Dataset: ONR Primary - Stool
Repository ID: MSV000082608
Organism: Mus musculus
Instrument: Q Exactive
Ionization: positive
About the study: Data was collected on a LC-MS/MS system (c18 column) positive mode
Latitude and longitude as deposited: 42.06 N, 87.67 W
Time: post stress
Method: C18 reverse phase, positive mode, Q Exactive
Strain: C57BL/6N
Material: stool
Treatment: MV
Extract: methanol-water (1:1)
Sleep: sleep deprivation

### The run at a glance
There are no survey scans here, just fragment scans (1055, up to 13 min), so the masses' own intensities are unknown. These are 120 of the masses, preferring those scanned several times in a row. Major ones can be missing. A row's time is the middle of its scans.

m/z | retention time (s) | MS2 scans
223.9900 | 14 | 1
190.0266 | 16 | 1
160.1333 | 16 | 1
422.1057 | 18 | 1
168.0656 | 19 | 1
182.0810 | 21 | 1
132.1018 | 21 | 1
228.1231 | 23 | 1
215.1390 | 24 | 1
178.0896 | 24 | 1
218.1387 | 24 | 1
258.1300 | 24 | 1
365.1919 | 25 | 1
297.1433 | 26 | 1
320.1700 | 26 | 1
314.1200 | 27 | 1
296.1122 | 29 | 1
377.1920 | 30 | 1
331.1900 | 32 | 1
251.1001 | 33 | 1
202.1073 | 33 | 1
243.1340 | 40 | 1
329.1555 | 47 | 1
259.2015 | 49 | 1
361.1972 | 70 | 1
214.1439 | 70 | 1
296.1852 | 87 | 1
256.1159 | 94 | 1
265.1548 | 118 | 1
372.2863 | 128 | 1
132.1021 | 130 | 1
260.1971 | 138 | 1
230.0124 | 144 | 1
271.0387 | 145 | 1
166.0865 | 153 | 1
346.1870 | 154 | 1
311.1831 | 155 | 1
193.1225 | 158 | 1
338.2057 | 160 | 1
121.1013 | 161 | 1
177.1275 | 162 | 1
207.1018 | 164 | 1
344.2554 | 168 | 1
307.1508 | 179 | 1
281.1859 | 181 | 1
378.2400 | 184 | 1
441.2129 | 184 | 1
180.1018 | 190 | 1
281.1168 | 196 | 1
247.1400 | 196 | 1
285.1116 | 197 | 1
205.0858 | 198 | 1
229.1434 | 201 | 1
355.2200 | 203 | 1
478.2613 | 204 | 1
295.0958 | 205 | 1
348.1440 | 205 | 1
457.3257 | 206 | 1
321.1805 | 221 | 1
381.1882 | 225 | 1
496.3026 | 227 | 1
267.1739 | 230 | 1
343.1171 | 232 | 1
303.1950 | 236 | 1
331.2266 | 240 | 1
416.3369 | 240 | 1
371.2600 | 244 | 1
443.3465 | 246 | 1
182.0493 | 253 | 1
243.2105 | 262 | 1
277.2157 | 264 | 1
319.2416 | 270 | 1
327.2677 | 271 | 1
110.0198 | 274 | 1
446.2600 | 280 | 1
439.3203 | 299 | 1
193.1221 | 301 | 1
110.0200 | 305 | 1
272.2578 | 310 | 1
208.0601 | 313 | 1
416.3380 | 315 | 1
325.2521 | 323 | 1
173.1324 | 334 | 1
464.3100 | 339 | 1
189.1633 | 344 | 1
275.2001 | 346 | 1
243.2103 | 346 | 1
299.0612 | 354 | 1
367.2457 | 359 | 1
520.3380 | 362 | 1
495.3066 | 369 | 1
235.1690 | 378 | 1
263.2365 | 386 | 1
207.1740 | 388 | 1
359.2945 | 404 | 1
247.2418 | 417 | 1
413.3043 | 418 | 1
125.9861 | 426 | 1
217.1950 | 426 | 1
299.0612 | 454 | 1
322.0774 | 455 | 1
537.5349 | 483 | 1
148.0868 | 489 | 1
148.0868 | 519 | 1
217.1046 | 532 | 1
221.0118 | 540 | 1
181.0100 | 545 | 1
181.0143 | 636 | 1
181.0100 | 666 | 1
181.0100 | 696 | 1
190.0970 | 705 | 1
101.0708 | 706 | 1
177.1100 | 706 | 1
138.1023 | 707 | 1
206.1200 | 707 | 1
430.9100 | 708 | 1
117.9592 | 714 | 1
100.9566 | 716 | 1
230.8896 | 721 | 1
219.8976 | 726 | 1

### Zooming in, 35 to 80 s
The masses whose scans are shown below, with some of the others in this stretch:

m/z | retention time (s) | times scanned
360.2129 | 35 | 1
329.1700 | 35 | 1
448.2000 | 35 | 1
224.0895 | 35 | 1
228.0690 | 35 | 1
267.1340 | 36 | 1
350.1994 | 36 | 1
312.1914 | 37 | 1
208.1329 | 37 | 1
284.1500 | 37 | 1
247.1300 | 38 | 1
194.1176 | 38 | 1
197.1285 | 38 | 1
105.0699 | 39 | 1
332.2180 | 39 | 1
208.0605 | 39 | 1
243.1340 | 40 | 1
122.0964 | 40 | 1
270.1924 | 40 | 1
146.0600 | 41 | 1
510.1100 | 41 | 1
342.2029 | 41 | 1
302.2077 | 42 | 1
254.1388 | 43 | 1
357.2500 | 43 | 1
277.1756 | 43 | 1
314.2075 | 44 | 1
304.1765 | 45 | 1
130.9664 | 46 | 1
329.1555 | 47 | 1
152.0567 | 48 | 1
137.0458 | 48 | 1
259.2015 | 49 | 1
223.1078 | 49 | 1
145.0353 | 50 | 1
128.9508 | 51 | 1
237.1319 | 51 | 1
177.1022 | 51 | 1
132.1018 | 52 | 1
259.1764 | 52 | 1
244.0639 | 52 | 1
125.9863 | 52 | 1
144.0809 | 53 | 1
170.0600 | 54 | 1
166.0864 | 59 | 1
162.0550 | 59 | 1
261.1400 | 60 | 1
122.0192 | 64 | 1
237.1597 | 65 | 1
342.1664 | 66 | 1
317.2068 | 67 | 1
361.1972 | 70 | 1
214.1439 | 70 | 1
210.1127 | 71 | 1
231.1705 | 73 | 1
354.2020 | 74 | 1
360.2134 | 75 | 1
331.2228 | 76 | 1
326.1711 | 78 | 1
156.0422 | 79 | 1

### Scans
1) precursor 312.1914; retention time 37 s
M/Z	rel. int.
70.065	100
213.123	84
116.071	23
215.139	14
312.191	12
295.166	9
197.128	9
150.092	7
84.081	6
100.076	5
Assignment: C15H26N3O4+; most likely C15H25N3O4 as [M+H]+. No structure assigned. Confidence 0.99.
Possible structures for C15H25N3O4 [M+H]+ (probability): NCCCCC(=O)N1CCCC1C(=O)N1CCCC1C(=O)O (in silico) 0.16; Val-pro-pro, CC(C)C(N)C(=O)N1CCCC1C(=O)N1CCCC1C(=O)O 0.08; none of these 0.76

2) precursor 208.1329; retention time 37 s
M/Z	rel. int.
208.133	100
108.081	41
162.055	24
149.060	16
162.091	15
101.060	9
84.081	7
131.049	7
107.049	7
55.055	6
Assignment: Ion formula C12H18NO2+; adduct and structure open. Confidence 1.00.

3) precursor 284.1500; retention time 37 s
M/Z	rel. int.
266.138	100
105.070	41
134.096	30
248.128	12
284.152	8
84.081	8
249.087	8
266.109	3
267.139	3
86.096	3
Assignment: C14H22NO5+; most likely C14H21NO5 as [M+H]+. No structure assigned. Confidence 0.97.

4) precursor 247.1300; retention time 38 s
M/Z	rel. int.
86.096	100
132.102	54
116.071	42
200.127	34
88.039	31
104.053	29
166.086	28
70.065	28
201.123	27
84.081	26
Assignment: Best ion formula, uncertain: C10H19N2O5+. This ion alone may not settle the call. Confidence 0.56.

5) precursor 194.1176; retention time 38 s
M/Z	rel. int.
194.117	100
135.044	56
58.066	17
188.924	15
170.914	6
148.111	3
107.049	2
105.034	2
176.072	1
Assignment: Precursor loses C3H9N to 135.044. [M]+ of C11H16NO2; a weak lead is (4-carboxyphenyl)methyl-trimethylazanium, C[N+](C)(C)Cc1ccc(C(=O)O)cc1 or something close to it. Confidence 0.52. Likely class: Benzene and substituted derivatives.
Possible structures for C11H16NO2 [M]+ (probability): (4-carboxyphenyl)methyl-trimethylazanium, C[N+](C)(C)Cc1ccc(C(=O)O)cc1 0.39; (3-carboxyphenyl)methyl-trimethylazanium, C[N+](C)(C)Cc1cccc(C(=O)O)c1 0.03; none of these 0.58

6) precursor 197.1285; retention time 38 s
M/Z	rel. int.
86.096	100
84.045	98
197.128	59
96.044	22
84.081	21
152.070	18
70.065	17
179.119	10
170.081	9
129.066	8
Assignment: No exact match. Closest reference: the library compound, C=CC=CC(=O)NCCCCCN ([M+H]+ 183.1492), shifted by +13.9793 (+O -H2). So [M+H]+ of C10H16N2O2. The link is tentative.

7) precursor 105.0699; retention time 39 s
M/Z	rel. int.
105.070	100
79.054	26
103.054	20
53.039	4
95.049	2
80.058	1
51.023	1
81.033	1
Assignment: Ion formula C8H9+; adduct and structure open. Confidence 1.00.

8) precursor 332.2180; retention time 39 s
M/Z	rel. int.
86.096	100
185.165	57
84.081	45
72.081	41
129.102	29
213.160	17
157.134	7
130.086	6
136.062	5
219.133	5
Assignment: C15H30N3O5+; most likely C15H29N3O5 as [M+H]+. No structure assigned. Confidence 0.95.
Possible structures for C15H29N3O5 [M+H]+ (probability): Leu-Val-Thr, CC(C)CC(N)C(=O)NC(C(=O)NC(C(=O)O)C(C)O)C(C)C 0.09; Ile-Val-Thr, CCC(C)C(N)C(=O)NC(C(=O)NC(C(=O)O)C(C)O)C(C)C 0.03; none of these 0.88

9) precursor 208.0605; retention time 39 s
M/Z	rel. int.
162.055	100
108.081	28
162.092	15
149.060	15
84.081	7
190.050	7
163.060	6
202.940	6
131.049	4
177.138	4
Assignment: C10H10NO4+; most likely C10H9NO4 as [M+H]+. No structure assigned. Confidence 0.90.

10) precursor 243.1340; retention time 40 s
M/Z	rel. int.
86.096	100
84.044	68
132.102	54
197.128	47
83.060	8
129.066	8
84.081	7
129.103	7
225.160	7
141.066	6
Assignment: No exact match. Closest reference: Pyroglutamylvaline, CC(C)C(NC(=O)C1CCC(=O)N1)C(=O)O ([M+H]+ 229.1183), shifted by +14.0157 (+CH2). So [M+H]+ of C11H18N2O4. Probably one more CH2 (methylated form or homolog); the site is not known. Treat the relationship as a lead only.

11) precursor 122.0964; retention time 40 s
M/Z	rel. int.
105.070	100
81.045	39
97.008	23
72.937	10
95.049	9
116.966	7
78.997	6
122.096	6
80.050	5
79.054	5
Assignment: Ion formula C8H12N+; adduct and structure open. Confidence 1.00. Likely class: Benzene and substituted derivatives.

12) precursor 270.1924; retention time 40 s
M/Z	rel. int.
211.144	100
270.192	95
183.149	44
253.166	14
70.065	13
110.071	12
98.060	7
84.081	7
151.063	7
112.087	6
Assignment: Precursor loses NH3 to 253.166. [M+H]+ of C12H23N5O2; a weak lead is cyclo(L-Leu-Arg), CC(C)CC1NC(=O)C(CCCNC(=N)N)NC1=O or something close to it. Confidence 0.52. Likely class: Carboxylic acids and derivatives.
Possible structures for C12H23N5O2 [M+H]+ (probability): cyclo(L-Leu-Arg), CC(C)CC1NC(=O)C(CCCNC(=N)N)NC1=O 0.44; CCC(C)C1NC(=O)C(CCCNC(=N)N)NC1=O (in silico) 0.07; none of these 0.49

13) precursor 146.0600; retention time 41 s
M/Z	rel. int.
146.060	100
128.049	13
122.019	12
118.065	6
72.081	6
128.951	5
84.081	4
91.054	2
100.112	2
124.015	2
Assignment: Precursor loses H2O to 128.049, CO to 118.065. Ion formula C9H8NO+; adduct and structure open.

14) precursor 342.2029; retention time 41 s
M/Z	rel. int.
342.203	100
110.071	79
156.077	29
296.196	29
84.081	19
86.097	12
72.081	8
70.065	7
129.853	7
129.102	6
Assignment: Best ion formula, uncertain: C16H28N3O5+. A better scan would help confirm this. Confidence 0.66.

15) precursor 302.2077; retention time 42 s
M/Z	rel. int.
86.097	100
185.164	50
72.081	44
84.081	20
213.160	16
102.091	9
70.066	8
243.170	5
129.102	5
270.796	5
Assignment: [M+H]+ of C14H27N3O4; a weak lead is Ile-Val-Ala, CCC(C)C(N)C(=O)NC(C(=O)NC(C)C(=O)O)C(C)C or something close to it. Confidence 0.51.
Possible structures for C14H27N3O4 [M+H]+ (probability): Ile-Val-Ala, CCC(C)C(N)C(=O)NC(C(=O)NC(C)C(=O)O)C(C)C 0.24; Val-Ile-Ala, CCC(C)C(NC(=O)C(N)C(C)C)C(=O)NC(C)C(=O)O 0.04; Leu-Val-Ala, CC(C)CC(N)C(=O)NC(C(=O)NC(C)C(=O)O)C(C)C 0.03; none of these 0.69

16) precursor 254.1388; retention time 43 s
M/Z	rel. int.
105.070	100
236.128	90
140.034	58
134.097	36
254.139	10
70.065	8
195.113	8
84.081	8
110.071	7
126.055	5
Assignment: C13H20NO4+; most likely C13H19NO4 as [M+H]+. No structure assigned. Confidence 0.92.

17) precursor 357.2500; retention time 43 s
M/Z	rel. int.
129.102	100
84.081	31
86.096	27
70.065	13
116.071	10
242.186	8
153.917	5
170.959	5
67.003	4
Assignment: [M+H]+ of C17H32N4O4; a weak lead is Lys-Leu-Pro, CC(C)CC(NC(=O)C(N)CCCCN)C(=O)N1CCCC1C(=O)O or something close to it. Confidence 0.51. Likely class: Carboxylic acids and derivatives.
Possible structures for C17H32N4O4 [M+H]+ (probability): Lys-Leu-Pro, CC(C)CC(NC(=O)C(N)CCCCN)C(=O)N1CCCC1C(=O)O 0.22; Lys-Ile-Pro, CCC(C)C(NC(=O)C(N)CCCCN)C(=O)N1CCCC1C(=O)O 0.15; none of these 0.63

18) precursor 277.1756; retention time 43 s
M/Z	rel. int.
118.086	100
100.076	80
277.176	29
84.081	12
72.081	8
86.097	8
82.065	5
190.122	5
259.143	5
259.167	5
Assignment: C12H25N2O5+; most likely C12H24N2O5 as [M+H]+. No structure assigned. Confidence 0.98. Likely class: Carboxylic acids and derivatives.

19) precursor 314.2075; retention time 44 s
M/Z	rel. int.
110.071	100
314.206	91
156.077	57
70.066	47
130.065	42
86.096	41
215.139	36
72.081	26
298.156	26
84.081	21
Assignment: C15H28N3O4+; most likely C15H27N3O4 as [M+H]+. No structure assigned. A better scan would help confirm this. Confidence 0.74.

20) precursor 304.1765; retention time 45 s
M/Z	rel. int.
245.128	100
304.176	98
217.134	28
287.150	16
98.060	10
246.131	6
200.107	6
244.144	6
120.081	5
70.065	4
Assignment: Precursor loses NH3 to 287.150. [M+H]+ of C15H21N5O2; probably N=C(N)NCCCC1NC(=O)C(Cc2ccccc2)NC1=O or a near isomer. Confidence 0.76. Likely class: Carboxylic acids and derivatives.

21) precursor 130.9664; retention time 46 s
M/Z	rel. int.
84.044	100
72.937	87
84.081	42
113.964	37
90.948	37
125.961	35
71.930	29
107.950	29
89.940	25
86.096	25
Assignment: Reads as inorganic or metal-containing ion. Confidence 0.80.

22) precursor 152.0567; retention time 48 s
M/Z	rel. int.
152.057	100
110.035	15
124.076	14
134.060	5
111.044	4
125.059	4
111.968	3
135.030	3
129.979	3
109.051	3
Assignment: Precursor loses NH3 to 135.030, HNCO to 109.051. Ion formula C5H6N5O+; adduct and structure open.

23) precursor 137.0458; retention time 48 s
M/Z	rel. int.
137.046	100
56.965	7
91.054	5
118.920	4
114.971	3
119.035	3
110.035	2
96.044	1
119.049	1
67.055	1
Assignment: Precursor loses H2O to 119.035, HCN to 110.035. C5H5N4O+; most likely C5H4N4O as [M+H]+. No structure assigned.

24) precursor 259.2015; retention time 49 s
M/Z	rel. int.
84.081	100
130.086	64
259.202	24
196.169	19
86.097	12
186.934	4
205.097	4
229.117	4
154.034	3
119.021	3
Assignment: C13H27N2O3+; most likely C13H26N2O3 as [M+H]+. No structure assigned. Confidence 0.98. Likely class: Carboxylic acids and derivatives.

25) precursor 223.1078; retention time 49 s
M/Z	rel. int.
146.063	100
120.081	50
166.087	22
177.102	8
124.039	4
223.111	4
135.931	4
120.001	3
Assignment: [M+H]+ of C11H14N2O3: Glycyl-phenylalanine, NCC(=O)NC(Cc1ccccc1)C(=O)O, or an isomer much like it. Some main peaks are unassigned, so the spectrum may be mixed.

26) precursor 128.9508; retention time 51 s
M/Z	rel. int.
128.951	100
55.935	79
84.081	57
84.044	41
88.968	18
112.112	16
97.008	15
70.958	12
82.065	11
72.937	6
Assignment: Reads as inorganic or metal-containing ion. Confidence 0.80.

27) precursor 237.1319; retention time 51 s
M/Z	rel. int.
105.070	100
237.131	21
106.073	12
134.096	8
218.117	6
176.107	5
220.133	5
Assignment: Ion formula C13H18NO3+; adduct and structure open. What was isolated is the M+1 isotope of that ion. Confidence 0.94.

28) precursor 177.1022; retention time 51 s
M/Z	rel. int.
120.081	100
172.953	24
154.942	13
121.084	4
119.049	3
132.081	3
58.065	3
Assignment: Ion formula C10H13N2O+; adduct and structure open. May be an in-source fragment. Confidence 0.97.

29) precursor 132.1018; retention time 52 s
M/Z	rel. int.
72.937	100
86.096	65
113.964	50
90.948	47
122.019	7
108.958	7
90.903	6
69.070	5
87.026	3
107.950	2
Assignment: Precursor loses CH2O2 to 86.096. C6H14NO2+; most likely C6H13NO2 as [M+H]+. No structure assigned. Some main peaks are unassigned, so the spectrum may be mixed.

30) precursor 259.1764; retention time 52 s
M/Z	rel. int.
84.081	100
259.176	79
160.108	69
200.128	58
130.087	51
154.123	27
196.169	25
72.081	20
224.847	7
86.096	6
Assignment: C11H23N4O3+; most likely C11H22N4O3 as [M+H]+. No structure assigned. Confidence 0.97. Likely class: Carboxylic acids and derivatives.
Possible structures for C11H22N4O3 [M+H]+ (probability): CC(C)C(NC(=O)CCCCNC(=N)N)C(=O)O (in silico) 0.19; none of these 0.81

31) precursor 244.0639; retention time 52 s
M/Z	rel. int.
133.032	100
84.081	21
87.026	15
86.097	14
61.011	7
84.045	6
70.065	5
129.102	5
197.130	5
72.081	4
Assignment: C10H14NO4S+; most likely C10H13NO4S as [M+H]+. No structure assigned. A better scan would help confirm this. Confidence 0.73.

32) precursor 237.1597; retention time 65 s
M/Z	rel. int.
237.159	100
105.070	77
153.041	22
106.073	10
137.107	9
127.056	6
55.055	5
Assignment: Ion formula C13H21N2O2+; adduct and structure open. Confidence 0.95.

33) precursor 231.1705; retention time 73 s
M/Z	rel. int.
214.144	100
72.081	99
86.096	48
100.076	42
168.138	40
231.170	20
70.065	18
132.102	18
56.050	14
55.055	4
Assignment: C11H23N2O3+; most likely C11H22N2O3 as [M+H]+. No structure assigned. Confidence 0.97. Likely class: Carboxylic acids and derivatives.
Possible structures for C11H22N2O3 [M+H]+ (probability): Valylleucine, CC(C)CC(NC(=O)C(N)C(C)C)C(=O)O 0.15; ValylIsoleucine, CCC(C)C(NC(=O)C(N)C(C)C)C(=O)O 0.09; none of these 0.76

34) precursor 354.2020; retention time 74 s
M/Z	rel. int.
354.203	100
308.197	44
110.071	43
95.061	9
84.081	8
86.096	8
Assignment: C17H28N3O5+; most likely C17H27N3O5 as [M+H]+. No structure assigned. Confidence 0.82.
Possible structures for C17H27N3O5 [M+H]+ (probability): O=C(O)CCCCCCCCCC(=O)NC(Cc1cnc[nH]1)C(=O)O (in silico) 0.18; none of these 0.82

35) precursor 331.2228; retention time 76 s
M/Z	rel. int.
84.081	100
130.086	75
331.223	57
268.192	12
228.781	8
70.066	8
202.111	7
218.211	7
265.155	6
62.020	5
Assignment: C16H31N2O5+; most likely C16H30N2O5 as [M+H]+. No structure assigned. Confidence 0.96. Likely class: Carboxylic acids and derivatives.
Possible structures for C16H30N2O5 [M+H]+ (probability): NC(CCCCNC(=O)CCCCCCCCC(=O)O)C(=O)O (in silico) 0.12; NCCCCC(NC(=O)CCCCCCCCC(=O)O)C(=O)O (in silico) 0.07; none of these 0.81

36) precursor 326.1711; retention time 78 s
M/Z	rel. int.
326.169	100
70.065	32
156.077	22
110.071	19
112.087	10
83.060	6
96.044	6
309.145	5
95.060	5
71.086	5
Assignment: C15H24N3O5+; most likely C15H23N3O5 as [M+H]+. No structure assigned. Confidence 0.87. Likely class: Carboxylic acids and derivatives.
Possible structures for C15H23N3O5 [M+H]+ (probability): O=C(O)CCCCCCCC(=O)NC(Cc1cnc[nH]1)C(=O)O (in silico) 0.18; none of these 0.82

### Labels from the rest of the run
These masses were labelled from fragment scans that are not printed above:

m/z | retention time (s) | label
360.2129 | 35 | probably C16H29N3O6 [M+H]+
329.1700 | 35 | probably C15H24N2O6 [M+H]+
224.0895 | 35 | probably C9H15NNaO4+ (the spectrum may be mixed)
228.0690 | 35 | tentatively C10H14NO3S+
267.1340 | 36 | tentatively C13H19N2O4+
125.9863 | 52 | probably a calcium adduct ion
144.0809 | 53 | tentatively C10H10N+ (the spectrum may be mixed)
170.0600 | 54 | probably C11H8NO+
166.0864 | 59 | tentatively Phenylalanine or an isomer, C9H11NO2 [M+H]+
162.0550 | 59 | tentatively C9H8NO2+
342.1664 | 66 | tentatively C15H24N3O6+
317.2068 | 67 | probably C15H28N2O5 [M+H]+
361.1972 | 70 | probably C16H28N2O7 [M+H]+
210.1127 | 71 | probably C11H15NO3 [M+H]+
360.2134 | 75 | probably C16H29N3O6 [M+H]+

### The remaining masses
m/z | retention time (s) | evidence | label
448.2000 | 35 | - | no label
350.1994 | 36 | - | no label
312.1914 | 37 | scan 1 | probably C15H25N3O4 [M+H]+
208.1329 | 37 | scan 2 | C12H18NO2+
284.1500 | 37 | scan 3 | probably C14H21NO5 [M+H]+
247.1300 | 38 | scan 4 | tentatively C10H19N2O5+
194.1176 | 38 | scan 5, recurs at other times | tentatively (4-carboxyphenyl)methyl-trimethylazanium or an isomer, C11H16NO2 [M]+, usually a lab contaminant (perhaps background, or a peak's tail)
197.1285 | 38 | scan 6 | probably C10H16N2O2 [M+H]+
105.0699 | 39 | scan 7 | C8H9+
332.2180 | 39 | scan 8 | probably C15H29N3O5 [M+H]+
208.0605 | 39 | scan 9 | probably C10H9NO4 [M+H]+
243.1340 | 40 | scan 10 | probably C11H18N2O4 [M+H]+
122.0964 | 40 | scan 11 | C8H12N+
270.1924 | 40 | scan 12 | tentatively cyclo(L-Leu-Arg) or an isomer, C12H23N5O2 [M+H]+
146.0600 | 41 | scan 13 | probably C9H8NO+
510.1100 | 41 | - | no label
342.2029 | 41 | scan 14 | tentatively C16H28N3O5+
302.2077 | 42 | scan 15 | tentatively Ile-Val-Ala or an isomer, C14H27N3O4 [M+H]+
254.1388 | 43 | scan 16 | probably C13H19NO4 [M+H]+
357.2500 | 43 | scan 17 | tentatively Lys-Leu-Pro or an isomer, C17H32N4O4 [M+H]+
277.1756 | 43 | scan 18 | probably C12H24N2O5 [M+H]+
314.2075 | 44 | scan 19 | probably C15H27N3O4 [M+H]+
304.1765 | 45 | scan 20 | likely N=C(N)NCCCC1NC(=O)C(Cc2ccccc2)NC1=O or an isomer, C15H21N5O2 [M+H]+
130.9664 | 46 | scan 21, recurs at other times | probably an inorganic or metal-containing ion (perhaps background, or a peak's tail)
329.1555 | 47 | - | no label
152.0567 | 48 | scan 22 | probably C5H6N5O+
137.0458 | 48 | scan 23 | probably C5H4N4O [M+H]+
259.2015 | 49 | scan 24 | probably C13H26N2O3 [M+H]+
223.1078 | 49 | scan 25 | likely Glycyl-phenylalanine or an isomer, C11H14N2O3 [M+H]+ (the spectrum may be mixed)
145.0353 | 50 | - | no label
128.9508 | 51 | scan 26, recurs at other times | probably an inorganic or metal-containing ion (perhaps background, or a peak's tail)
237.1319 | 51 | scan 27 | perhaps an isotope peak of C13H18NO3+
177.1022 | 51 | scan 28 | C10H13N2O+
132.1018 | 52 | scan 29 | probably C6H13NO2 [M+H]+ (the spectrum may be mixed)
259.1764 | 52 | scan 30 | probably C11H22N4O3 [M+H]+
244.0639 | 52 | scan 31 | probably C10H13NO4S [M+H]+
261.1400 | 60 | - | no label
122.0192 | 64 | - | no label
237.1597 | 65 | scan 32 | C13H21N2O2+
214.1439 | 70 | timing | probably [M+H-NH3]+ of the molecule that gives 231.1705 (C11H22N2O3)
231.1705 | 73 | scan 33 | probably C11H22N2O3 [M+H]+
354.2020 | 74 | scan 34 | probably C17H27N3O5 [M+H]+
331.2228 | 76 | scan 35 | probably C16H30N2O5 [M+H]+
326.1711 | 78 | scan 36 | probably C15H23N3O5 [M+H]+
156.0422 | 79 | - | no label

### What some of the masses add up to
- At 73 s, 2 masses probably come from one molecule, C11H22N2O3: 231.1705 [M+H]+ and 214.1439 [M+H-NH3]+.